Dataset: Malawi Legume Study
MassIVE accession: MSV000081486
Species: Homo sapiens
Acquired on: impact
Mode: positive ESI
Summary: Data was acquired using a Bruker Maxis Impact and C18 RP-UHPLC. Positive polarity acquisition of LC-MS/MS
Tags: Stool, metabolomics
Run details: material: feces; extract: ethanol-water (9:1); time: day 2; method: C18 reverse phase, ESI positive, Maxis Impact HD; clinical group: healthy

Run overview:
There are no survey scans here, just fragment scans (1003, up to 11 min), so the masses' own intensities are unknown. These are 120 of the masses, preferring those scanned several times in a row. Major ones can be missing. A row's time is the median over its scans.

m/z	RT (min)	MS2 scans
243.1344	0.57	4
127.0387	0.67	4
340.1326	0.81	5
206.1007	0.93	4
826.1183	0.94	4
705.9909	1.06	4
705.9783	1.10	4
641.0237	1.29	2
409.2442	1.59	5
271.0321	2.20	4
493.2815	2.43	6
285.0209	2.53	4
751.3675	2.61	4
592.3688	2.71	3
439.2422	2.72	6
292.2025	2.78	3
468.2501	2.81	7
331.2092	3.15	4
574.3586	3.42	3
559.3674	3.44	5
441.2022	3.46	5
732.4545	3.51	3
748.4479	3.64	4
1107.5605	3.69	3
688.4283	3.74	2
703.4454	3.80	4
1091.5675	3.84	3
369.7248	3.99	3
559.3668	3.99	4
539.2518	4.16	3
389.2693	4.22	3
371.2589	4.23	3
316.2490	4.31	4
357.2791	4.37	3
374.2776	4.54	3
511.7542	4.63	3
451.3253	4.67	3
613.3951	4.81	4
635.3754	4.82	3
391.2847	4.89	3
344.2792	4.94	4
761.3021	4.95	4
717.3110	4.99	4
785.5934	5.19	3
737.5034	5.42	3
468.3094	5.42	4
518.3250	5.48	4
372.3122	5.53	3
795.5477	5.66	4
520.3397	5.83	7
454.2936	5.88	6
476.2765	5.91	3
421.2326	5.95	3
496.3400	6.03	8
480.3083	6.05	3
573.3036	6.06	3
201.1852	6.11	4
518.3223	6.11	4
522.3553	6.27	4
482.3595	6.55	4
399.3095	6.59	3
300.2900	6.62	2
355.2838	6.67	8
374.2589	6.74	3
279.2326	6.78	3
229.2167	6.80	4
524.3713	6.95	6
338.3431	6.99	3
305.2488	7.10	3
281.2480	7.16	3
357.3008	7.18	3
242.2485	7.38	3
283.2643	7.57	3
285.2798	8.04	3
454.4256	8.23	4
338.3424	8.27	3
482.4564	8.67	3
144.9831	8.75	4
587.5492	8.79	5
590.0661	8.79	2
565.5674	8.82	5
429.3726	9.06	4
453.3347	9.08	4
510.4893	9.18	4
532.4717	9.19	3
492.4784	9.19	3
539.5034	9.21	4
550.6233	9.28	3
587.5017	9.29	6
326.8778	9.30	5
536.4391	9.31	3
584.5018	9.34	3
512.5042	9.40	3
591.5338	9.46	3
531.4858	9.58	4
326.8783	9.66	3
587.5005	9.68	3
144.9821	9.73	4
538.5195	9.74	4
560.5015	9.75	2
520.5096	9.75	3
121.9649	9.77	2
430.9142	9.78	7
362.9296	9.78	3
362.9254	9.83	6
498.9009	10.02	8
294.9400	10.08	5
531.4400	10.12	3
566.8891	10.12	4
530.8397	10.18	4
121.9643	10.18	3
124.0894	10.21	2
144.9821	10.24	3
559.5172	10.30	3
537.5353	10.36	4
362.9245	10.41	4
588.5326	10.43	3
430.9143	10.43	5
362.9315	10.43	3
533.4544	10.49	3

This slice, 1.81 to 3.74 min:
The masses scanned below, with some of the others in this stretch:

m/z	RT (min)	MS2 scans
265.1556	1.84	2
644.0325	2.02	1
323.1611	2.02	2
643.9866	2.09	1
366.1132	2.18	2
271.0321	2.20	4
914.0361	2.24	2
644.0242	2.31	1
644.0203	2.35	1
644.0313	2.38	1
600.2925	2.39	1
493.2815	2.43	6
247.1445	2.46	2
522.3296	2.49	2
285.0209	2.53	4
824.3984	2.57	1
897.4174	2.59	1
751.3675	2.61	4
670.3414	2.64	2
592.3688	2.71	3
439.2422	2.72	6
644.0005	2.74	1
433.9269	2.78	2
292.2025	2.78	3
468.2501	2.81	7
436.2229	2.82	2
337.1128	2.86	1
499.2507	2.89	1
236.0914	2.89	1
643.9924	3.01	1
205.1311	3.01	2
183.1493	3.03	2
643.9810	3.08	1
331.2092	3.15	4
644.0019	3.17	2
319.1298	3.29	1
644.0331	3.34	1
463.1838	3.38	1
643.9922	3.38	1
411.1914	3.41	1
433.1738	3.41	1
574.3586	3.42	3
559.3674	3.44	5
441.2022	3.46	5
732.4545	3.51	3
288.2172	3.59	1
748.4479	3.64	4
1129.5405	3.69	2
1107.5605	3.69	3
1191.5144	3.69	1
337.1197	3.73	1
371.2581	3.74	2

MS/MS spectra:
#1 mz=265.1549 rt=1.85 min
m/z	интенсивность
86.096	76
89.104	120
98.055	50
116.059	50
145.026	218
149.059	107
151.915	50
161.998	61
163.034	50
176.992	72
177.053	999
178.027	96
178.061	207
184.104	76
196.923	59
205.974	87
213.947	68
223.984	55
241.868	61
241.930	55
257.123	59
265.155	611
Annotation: Ion C14H21N2O3+, likely [M+H]+ of C14H20N2O3; structure open.
Peak formulas, by exact mass: 265.155 = precursor | 177.053 = C10H9O3+ loss of C4H12N2 | 149.059 = C9H9O2+ | 86.096 = C5H12N+
Chance of each structure for C14H20N2O3 [M+H]+: Feruloylputrescine, COc1cc(C=CC(=O)NCCCCN)ccc1O: 0.21 | COc1ccc(C=CC(=O)NCCCCN)cc1O: 0.06 | none of these: 0.73

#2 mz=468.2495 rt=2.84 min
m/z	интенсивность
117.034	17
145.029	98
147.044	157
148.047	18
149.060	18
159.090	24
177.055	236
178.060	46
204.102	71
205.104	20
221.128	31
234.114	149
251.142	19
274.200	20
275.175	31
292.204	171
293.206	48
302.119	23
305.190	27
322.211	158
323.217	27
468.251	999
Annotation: [M+H]+ of C26H33N3O5; a weak lead is COc1cc(C=CC(=O)NCCCCN(CCCN)C(=O)C=Cc2ccc(O)cc2)ccc1O or something close to it.
Peak formulas, by exact mass: 468.251 = precursor | 322.211 = C17H28N3O3+ | 305.190 = C22H25O+ | 275.175 = C16H23N2O2+ | 274.200 = C14H28NO4+ | 251.142 = C18H19O+ | 221.128 = C12H17N2O2+ | 204.102 = C12H14NO2+ | 177.055 = C10H9O3+ | 149.060 = C9H9O2+ | 147.044 = C9H7O2+ | 145.029 = C9H5O2+ | 117.034 = C8H5O+
Chance of each structure for C26H33N3O5 [M+H]+: COc1cc(C=CC(=O)NCCCCN(CCCN)C(=O)C=Cc2ccc(O)cc2)ccc1O: 0.12 | COc1cc(C=CC(=O)NCCCCNCCCNC(=O)C=Cc2ccc(O)cc2)ccc1O: 0.11 | COc1cc(C=CC(=O)N(CCCCN)CCCNC(=O)C=Cc2ccc(O)cc2)ccc1O: 0.10 | COc1cc(C=CC(=O)NCCCNCCCCNC(=O)C=Cc2ccc(O)cc2)ccc1O: 0.05 | none of these: 0.62

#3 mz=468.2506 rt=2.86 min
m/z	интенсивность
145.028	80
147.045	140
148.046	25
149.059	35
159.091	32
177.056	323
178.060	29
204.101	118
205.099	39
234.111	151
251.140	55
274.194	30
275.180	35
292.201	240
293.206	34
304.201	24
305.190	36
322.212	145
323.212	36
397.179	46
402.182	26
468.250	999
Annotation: [M+H]+ of C26H33N3O5; a weak lead is COc1cc(C=CC(=O)NCCCCN(CCCN)C(=O)C=Cc2ccc(O)cc2)ccc1O or something close to it.
Peak formulas, by exact mass: 468.250 = precursor | 402.182 = C24H24N3O3+ | 322.212 = C17H28N3O3+ | 305.190 = C22H25O+ | 304.201 = C17H26N3O2+ | 292.201 = C16H26N3O2+ | 275.180 = C21H23+ | 251.140 = C13H19N2O3+ | 234.111 = C13H16NO3+ | 204.101 = C12H14NO2+ | 177.056 = C10H9O3+ | 159.091 = C10H11N2+ | 147.045 = C9H7O2+ | 145.028 = C9H5O2+
Chance of each structure for C26H33N3O5 [M+H]+: COc1cc(C=CC(=O)NCCCCN(CCCN)C(=O)C=Cc2ccc(O)cc2)ccc1O: 0.11 | COc1cc(C=CC(=O)NCCCCNCCCNC(=O)C=Cc2ccc(O)cc2)ccc1O: 0.11 | COc1cc(C=CC(=O)N(CCCCN)CCCNC(=O)C=Cc2ccc(O)cc2)ccc1O: 0.10 | COc1cc(C=CC(=O)NCCCNCCCCNC(=O)C=Cc2ccc(O)cc2)ccc1O: 0.05 | none of these: 0.63

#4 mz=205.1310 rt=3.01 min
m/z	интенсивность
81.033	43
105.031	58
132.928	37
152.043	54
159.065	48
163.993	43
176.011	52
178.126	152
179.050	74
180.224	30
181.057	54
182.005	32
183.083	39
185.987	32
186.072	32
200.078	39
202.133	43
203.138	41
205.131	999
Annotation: Ion formula probably C10H18N2NaO+. This scan alone may not settle the call.

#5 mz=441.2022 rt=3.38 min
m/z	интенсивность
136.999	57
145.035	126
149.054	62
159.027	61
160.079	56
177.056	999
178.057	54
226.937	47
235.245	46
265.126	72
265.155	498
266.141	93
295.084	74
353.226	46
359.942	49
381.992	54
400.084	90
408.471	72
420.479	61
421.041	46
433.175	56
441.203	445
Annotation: Likely Diferuloyl putrescine, COc1cc(C=CC(=O)NCCCCNC(=O)C=Cc2ccc(O)c(OC)c2)ccc1O or a close isomer (C24H28N2O6, [M+H]+).
Peak formulas, by exact mass: 441.203 = precursor | 266.141 = C14H20NO4+ | 265.155 = C14H21N2O3+ | 177.056 = C10H9O3+
Chance of each structure for C24H28N2O6 [M+H]+: Diferuloyl putrescine, COc1cc(C=CC(=O)NCCCCNC(=O)C=Cc2ccc(O)c(OC)c2)ccc1O: 0.45 | none of these: 0.55

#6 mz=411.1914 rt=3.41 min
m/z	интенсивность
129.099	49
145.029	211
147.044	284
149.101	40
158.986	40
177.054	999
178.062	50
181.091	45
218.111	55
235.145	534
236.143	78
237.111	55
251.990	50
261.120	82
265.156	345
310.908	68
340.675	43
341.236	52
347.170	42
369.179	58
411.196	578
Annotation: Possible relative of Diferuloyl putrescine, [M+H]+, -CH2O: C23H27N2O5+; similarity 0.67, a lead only.

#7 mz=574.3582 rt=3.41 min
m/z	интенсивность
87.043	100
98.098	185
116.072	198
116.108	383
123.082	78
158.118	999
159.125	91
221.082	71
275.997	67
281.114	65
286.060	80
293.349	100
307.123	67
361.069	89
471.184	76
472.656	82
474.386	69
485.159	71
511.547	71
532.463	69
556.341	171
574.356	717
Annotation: Ion formula probably C29H52NO10+.
Peak formulas, by exact mass: 574.356 = precursor | 221.082 = C12H13O4+ | 158.118 = C8H16NO2+ | 116.108 = C6H14NO+
Chance of each structure for C29H51NO10 [M+H]+: COC1(C)CC(C)C(=O)C(C)C(O)C(C)(O)C(C)OC(=O)C(C)C(=O)C(C)C1OC1OC(C)CC(N(C)C)C1O: 0.13 | CCC1OC(=O)C(C)C(=O)C(C)C(OC2OC(C)CC(N(C)C)C2O)C(C)(O)CC(C)C(=O)C(C)C(O)C1(C)O: 0.04 | none of these: 0.83

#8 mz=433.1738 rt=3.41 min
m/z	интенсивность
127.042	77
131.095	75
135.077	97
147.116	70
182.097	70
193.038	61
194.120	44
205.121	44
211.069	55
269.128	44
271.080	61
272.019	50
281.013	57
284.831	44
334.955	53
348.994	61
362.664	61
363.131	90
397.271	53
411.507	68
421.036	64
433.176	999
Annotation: [M+Na]+ of C23H26N2O5; best candidate, uncertain: COc1cc(C=CC(=O)NCCCCNC(=O)C=Cc2ccc(O)cc2)ccc1O. Likely class: Cinnamic acids and derivatives. This ion alone may not settle the call.
Peak formulas, by exact mass: 433.176 = precursor | 363.131 = C19H20N2NaO4+ loss of C4H6O | 211.069 = C7H12N2NaO4+ | 193.038 = C10H6N2NaO+ | 182.097 = C13H12N+

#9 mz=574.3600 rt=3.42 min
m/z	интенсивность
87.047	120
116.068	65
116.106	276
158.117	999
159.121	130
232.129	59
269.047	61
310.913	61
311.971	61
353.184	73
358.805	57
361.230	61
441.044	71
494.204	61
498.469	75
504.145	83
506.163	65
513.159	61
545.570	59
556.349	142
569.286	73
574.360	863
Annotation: Ion formula probably C29H52NO10+.
Peak formulas, by exact mass: 574.360 = precursor | 556.349 = C29H50NO9+ loss of H2O | 158.117 = C8H16NO2+ | 116.106 = C6H14NO+

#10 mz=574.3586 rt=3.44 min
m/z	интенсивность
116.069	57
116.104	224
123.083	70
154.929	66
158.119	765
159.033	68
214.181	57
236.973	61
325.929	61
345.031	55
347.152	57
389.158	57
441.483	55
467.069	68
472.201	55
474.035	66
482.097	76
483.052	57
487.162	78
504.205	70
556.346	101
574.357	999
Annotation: Ion formula probably C29H52NO10+.
Peak formulas, by exact mass: 574.357 = precursor | 556.346 = C29H50NO9+ loss of H2O | 214.181 = C12H24NO2+ | 158.119 = C8H16NO2+ | 116.069 = C5H10NO2+
Chance of each structure for C29H51NO10 [M+H]+: COC1(C)CC(C)C(=O)C(C)C(O)C(C)(O)C(C)OC(=O)C(C)C(=O)C(C)C1OC1OC(C)CC(N(C)C)C1O: 0.19 | CCC1OC(=O)C(C)C(=O)C(C)C(OC2OC(C)CC(N(C)C)C2O)C(C)(O)CC(C)C(=O)C(C)C(O)C1(C)O: 0.08 | none of these: 0.73

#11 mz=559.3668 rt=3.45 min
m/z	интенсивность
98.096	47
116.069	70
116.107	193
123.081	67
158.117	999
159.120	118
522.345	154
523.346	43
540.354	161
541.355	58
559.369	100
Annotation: Low-mass fragments fit 123.081 C8H11O+, 116.069 C5H10NO2+.

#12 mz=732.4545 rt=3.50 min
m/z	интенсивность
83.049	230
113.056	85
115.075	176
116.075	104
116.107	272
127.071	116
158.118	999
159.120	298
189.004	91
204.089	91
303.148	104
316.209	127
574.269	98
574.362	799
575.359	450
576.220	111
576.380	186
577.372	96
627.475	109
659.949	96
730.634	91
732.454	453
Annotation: Ion formula probably C37H66NO13+.
Peak formulas, by exact mass: 732.454 = precursor | 574.362 = C29H52NO10+ | 189.004 = C6H5O7+ | 158.118 = C8H16NO2+ | 116.107 = C6H14NO+ | 115.075 = C6H11O2+ | 83.049 = C5H7O+

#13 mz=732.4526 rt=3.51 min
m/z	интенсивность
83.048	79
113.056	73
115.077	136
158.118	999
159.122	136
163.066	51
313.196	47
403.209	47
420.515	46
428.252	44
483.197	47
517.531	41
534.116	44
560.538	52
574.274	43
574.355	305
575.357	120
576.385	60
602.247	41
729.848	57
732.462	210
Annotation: Ion formula probably C37H66NO13+.
Peak formulas, by exact mass: 732.462 = precursor | 428.252 = C18H38NO10+ | 313.196 = C24H25+ | 158.118 = C8H16NO2+ | 83.048 = C5H7O+

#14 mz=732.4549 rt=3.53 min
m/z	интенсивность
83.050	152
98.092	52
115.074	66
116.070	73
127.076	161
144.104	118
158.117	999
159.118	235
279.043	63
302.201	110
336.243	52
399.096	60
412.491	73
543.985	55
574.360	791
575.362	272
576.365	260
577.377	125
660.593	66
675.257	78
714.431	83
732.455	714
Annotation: Ion C37H66NO13+, likely [M+H]+ of C37H65NO13; structure open.
Peak formulas, by exact mass: 732.455 = precursor | 574.360 = C29H52NO10+ | 158.117 = C8H16NO2+ | 127.076 = C7H11O2+ | 116.070 = C5H10NO2+ | 83.050 = C5H7O+

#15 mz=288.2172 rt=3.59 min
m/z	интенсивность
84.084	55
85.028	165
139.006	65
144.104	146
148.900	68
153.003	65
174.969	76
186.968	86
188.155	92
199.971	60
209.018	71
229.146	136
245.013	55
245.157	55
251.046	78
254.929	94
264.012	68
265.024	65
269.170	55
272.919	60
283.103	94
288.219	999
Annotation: Ion formula probably C15H30NO4+.

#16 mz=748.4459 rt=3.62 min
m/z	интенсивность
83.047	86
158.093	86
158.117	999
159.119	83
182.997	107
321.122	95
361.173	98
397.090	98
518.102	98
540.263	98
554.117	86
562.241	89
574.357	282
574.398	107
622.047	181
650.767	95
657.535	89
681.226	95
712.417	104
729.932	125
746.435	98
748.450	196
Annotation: Likely erythromycin E, CCC1OC(=O)C2COC3(CC(C)(OC)C(O)C(C)O3)OC2C(C)C(OC2OC(C)CC(N(C)C)C2O)C(C)(O)CC(C)C(=O)C(C)C(O)C1(C)O (C37H65NO14, [M+H]+).
Peak formulas, by exact mass: 748.450 = precursor | 574.398 = C30H56NO9+ | 574.357 = C29H52NO10+ | 540.263 = C23H42NO13+ | 397.090 = C21H17O8+ | 361.173 = C13H29O11+ | 158.117 = C8H16NO2+
Chance of each structure for C37H65NO14 [M+H]+: erythromycin E, CCC1OC(=O)C2COC3(CC(C)(OC)C(O)C(C)O3)OC2C(C)C(OC2OC(C)CC(N(C)C)C2O)C(C)(O)CC(C)C(=O)C(C)C(O)C1(C)O: 0.70 | none of these: 0.30

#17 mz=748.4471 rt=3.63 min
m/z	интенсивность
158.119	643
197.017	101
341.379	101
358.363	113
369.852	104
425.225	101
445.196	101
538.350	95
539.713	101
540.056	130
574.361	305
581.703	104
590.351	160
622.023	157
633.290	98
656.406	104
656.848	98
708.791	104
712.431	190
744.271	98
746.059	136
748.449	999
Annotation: [M+H]+ of C37H65NO14; best candidate, uncertain: erythromycin E, CCC1OC(=O)C2COC3(CC(C)(OC)C(O)C(C)O3)OC2C(C)C(OC2OC(C)CC(N(C)C)C2O)C(C)(O)CC(C)C(=O)C(C)C(O)C1(C)O.

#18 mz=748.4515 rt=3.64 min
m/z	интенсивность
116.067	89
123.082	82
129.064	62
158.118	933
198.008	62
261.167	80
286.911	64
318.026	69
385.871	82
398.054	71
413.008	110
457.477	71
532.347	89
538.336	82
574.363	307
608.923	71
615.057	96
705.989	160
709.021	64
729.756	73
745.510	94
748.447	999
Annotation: [M+H]+ of C37H65NO14; best candidate, uncertain: erythromycin E, CCC1OC(=O)C2COC3(CC(C)(OC)C(O)C(C)O3)OC2C(C)C(OC2OC(C)CC(N(C)C)C2O)C(C)(O)CC(C)C(=O)C(C)C(O)C1(C)O.
Peak formulas, by exact mass: 748.447 = precursor | 574.363 = C29H52NO10+ | 538.336 = C29H48NO8+ | 532.347 = C27H50NO9+ | 457.477 = C33H61+ | 398.054 = C12H16NO14+ | 318.026 = C14H8NO8+ | 158.118 = C8H16NO2+ | 123.082 = C8H11O+
Chance of each structure for C37H65NO14 [M+H]+: erythromycin E, CCC1OC(=O)C2COC3(CC(C)(OC)C(O)C(C)O3)OC2C(C)C(OC2OC(C)CC(N(C)C)C2O)C(C)(O)CC(C)C(=O)C(C)C(O)C1(C)O: 0.58 | none of these: 0.42

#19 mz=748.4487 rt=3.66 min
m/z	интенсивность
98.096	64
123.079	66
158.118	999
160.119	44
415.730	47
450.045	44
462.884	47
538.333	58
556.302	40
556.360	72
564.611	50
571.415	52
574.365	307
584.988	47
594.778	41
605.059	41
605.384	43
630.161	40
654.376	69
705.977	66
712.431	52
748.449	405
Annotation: Ion C37H66NO14+, likely [M+H]+ of C37H65NO14; structure open. This scan alone may not settle the call.
Peak formulas, by exact mass: 748.449 = precursor | 712.431 = C37H62NO12+ loss of 2 H2O | 158.118 = C8H16NO2+ | 123.079 = C8H11O+ | 98.096 = C6H12N+
Chance of each structure for C37H65NO14 [M+H]+: erythromycin E, CCC1OC(=O)C2COC3(CC(C)(OC)C(O)C(C)O3)OC2C(C)C(OC2OC(C)CC(N(C)C)C2O)C(C)(O)CC(C)C(=O)C(C)C(O)C1(C)O: 0.35 | COC1(C)CC2(OCCC3OC(=O)C(C)C(O2)C(C)C(OC2OC(C)CC(N(C)C)C2O)C(C)(O)CC(C)C(=O)C(C)C(O)C3(C)O)OC(C)C1O: 0.06 | none of these: 0.59

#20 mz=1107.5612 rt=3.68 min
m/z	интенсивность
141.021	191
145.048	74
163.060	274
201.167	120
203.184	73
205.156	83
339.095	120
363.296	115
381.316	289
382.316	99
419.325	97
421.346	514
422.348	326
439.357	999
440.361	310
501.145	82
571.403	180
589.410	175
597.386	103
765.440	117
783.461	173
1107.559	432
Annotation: [M+H]+ of C53H86O24; a weak lead is Soyasaponin A2, CC1(C)CC2C3=CCC4C5(C)CCC(OC6OC(C(=O)O)C(O)C(O)C6OC6OC(CO)C(O)C(O)C6O)C(C)(CO)C5CCC4(C)C3(C)CCC2(C)C(OC2OCC(O)C(OC3OC(CO)C(O)C(O)C3O)C2O)C1O or something close to it.
Peak formulas, by exact mass: 1107.559 = precursor | 783.461 = C34H71O19+ | 765.440 = C41H65O13+ | 439.357 = C30H47O2+ | 421.346 = C30H45O+ | 381.316 = C27H41O+ | 163.060 = C6H11O5+ | 145.048 = C6H9O4+

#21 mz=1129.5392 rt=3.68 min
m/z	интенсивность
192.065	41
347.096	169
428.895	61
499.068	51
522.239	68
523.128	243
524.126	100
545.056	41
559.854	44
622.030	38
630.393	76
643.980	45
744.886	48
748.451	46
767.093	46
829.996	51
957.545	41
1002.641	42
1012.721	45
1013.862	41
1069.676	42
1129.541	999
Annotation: Appears at about the same time as scan 20, and the two masses fit one molecule, C53H86O24, as [M+H]+ there and [M+Na]+ here. So this ion is probably C53H86NaO24+.

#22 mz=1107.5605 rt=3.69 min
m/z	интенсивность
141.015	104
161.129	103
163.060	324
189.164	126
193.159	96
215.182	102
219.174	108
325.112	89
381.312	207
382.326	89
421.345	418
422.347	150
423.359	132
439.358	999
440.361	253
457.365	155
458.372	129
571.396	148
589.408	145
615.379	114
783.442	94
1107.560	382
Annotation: [M+H]+ of C53H86O24; a weak lead is Soyasaponin A2, CC1(C)CC2C3=CCC4C5(C)CCC(OC6OC(C(=O)O)C(O)C(O)C6OC6OC(CO)C(O)C(O)C6O)C(C)(CO)C5CCC4(C)C3(C)CCC2(C)C(OC2OCC(O)C(OC3OC(CO)C(O)C(O)C3O)C2O)C1O or something close to it.
Peak formulas, by exact mass: 1107.560 = precursor | 783.442 = C37H67O17+ | 457.365 = C30H49O3+ | 439.358 = C30H47O2+ | 421.345 = C30H45O+ | 325.112 = C12H21O10+ | 219.174 = C15H23O+ | 193.159 = C13H21O+ | 189.164 = C14H21+ | 163.060 = C6H11O5+

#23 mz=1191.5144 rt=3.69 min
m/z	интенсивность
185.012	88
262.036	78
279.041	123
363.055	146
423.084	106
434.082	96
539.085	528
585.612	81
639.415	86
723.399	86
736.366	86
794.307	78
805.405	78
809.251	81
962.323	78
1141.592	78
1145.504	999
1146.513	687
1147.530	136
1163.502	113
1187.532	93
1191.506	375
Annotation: Precursor loses CO2 to 1147.530, CH2O2 to 1145.504.

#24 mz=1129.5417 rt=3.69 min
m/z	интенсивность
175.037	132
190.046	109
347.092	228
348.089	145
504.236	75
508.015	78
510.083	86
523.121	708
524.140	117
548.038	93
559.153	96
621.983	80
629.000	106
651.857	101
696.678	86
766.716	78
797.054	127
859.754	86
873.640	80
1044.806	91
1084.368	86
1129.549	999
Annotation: Elutes with scan 20, and together they fit one molecule, C53H86O24, as [M+H]+ there and [M+Na]+ here. So this ion is probably C53H86NaO24+.

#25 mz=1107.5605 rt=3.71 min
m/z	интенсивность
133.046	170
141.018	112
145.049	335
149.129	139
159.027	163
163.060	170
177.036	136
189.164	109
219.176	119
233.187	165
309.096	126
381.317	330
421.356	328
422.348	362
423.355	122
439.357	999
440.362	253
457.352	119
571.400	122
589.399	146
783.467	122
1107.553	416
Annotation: Ion C53H87O24+, likely [M+H]+ of C53H86O24; structure open.
Peak formulas, by exact mass: 1107.553 = precursor | 457.352 = C26H49O6+ | 439.357 = C30H47O2+ | 381.317 = C27H41O+ | 309.096 = C15H17O7+ | 219.176 = C15H23O+ | 189.164 = C14H21+ | 163.060 = C6H11O5+ | 145.049 = C6H9O4+ | 141.018 = C6H5O4+

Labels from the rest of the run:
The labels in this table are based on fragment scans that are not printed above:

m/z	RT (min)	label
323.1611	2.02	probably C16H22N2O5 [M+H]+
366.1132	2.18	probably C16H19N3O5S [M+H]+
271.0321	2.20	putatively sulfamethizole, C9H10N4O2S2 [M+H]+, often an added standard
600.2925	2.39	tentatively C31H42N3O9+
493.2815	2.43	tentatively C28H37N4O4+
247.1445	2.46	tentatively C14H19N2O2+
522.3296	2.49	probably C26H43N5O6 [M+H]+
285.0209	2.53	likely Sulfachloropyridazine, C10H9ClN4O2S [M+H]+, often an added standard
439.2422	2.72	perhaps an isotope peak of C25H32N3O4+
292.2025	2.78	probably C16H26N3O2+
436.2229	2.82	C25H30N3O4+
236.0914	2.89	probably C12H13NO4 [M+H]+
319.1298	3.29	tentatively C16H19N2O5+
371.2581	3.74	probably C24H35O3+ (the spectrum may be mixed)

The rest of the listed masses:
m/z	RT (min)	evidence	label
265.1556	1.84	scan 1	probably C14H20N2O3 [M+H]+
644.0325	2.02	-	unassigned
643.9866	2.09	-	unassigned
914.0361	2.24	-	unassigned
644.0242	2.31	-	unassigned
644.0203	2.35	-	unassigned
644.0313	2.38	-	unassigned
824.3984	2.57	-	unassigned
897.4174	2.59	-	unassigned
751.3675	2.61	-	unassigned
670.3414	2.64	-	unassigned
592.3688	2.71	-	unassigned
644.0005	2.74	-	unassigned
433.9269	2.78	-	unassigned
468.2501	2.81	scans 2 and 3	tentatively COc1cc(C=CC(=O)NCCCCN(CCCN)C(=O)C=Cc2ccc(O)cc2)ccc1O or an isomer, C26H33N3O5 [M+H]+
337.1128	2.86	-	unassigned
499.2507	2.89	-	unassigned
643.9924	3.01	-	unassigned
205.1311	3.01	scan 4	tentatively C10H18N2NaO+
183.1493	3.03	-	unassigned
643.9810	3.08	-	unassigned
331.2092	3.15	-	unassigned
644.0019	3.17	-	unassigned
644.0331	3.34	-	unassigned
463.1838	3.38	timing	probably [M+Na]+ of the molecule that gives 441.2022 (likely Diferuloyl putrescine or an isomer)
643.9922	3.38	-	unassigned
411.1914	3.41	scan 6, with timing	probably [M+H]+ of the molecule that gives 433.1738 (C23H26N2O5)
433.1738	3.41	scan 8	tentatively COc1cc(C=CC(=O)NCCCCNC(=O)C=Cc2ccc(O)cc2)ccc1O, C23H26N2O5 [M+Na]+
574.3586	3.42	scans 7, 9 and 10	tentatively C29H52NO10+
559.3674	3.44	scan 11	unassigned
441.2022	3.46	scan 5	likely Diferuloyl putrescine or an isomer, C24H28N2O6 [M+H]+
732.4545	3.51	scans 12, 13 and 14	probably C37H65NO13 [M+H]+
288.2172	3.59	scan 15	tentatively C15H30NO4+
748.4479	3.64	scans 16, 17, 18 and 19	likely erythromycin E, C37H65NO14 [M+H]+
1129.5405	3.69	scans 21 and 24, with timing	probably [M+Na]+ of the molecule that gives 1107.5605 (tentatively Soyasaponin A2 or an isomer)
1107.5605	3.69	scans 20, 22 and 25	tentatively Soyasaponin A2 or an isomer, C53H86O24 [M+H]+
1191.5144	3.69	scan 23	unassigned
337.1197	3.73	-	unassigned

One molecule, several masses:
- At 3.41 min, 2 masses probably come from one molecule, tentatively COc1cc(C=CC(=O)NCCCCNC(=O)C=Cc2ccc(O)cc2)ccc1O (C23H26N2O5): 433.1738 [M+Na]+ and 411.1914 [M+H]+.
- At 3.46 min, 2 masses probably come from one molecule, likely Diferuloyl putrescine or an isomer (C24H28N2O6): 441.2022 [M+H]+ and 463.1838 [M+Na]+.
- At 3.69 min, 2 masses probably come from one molecule, tentatively Soyasaponin A2 or an isomer (C53H86O24): 1107.5605 [M+H]+ and 1129.5405 [M+Na]+.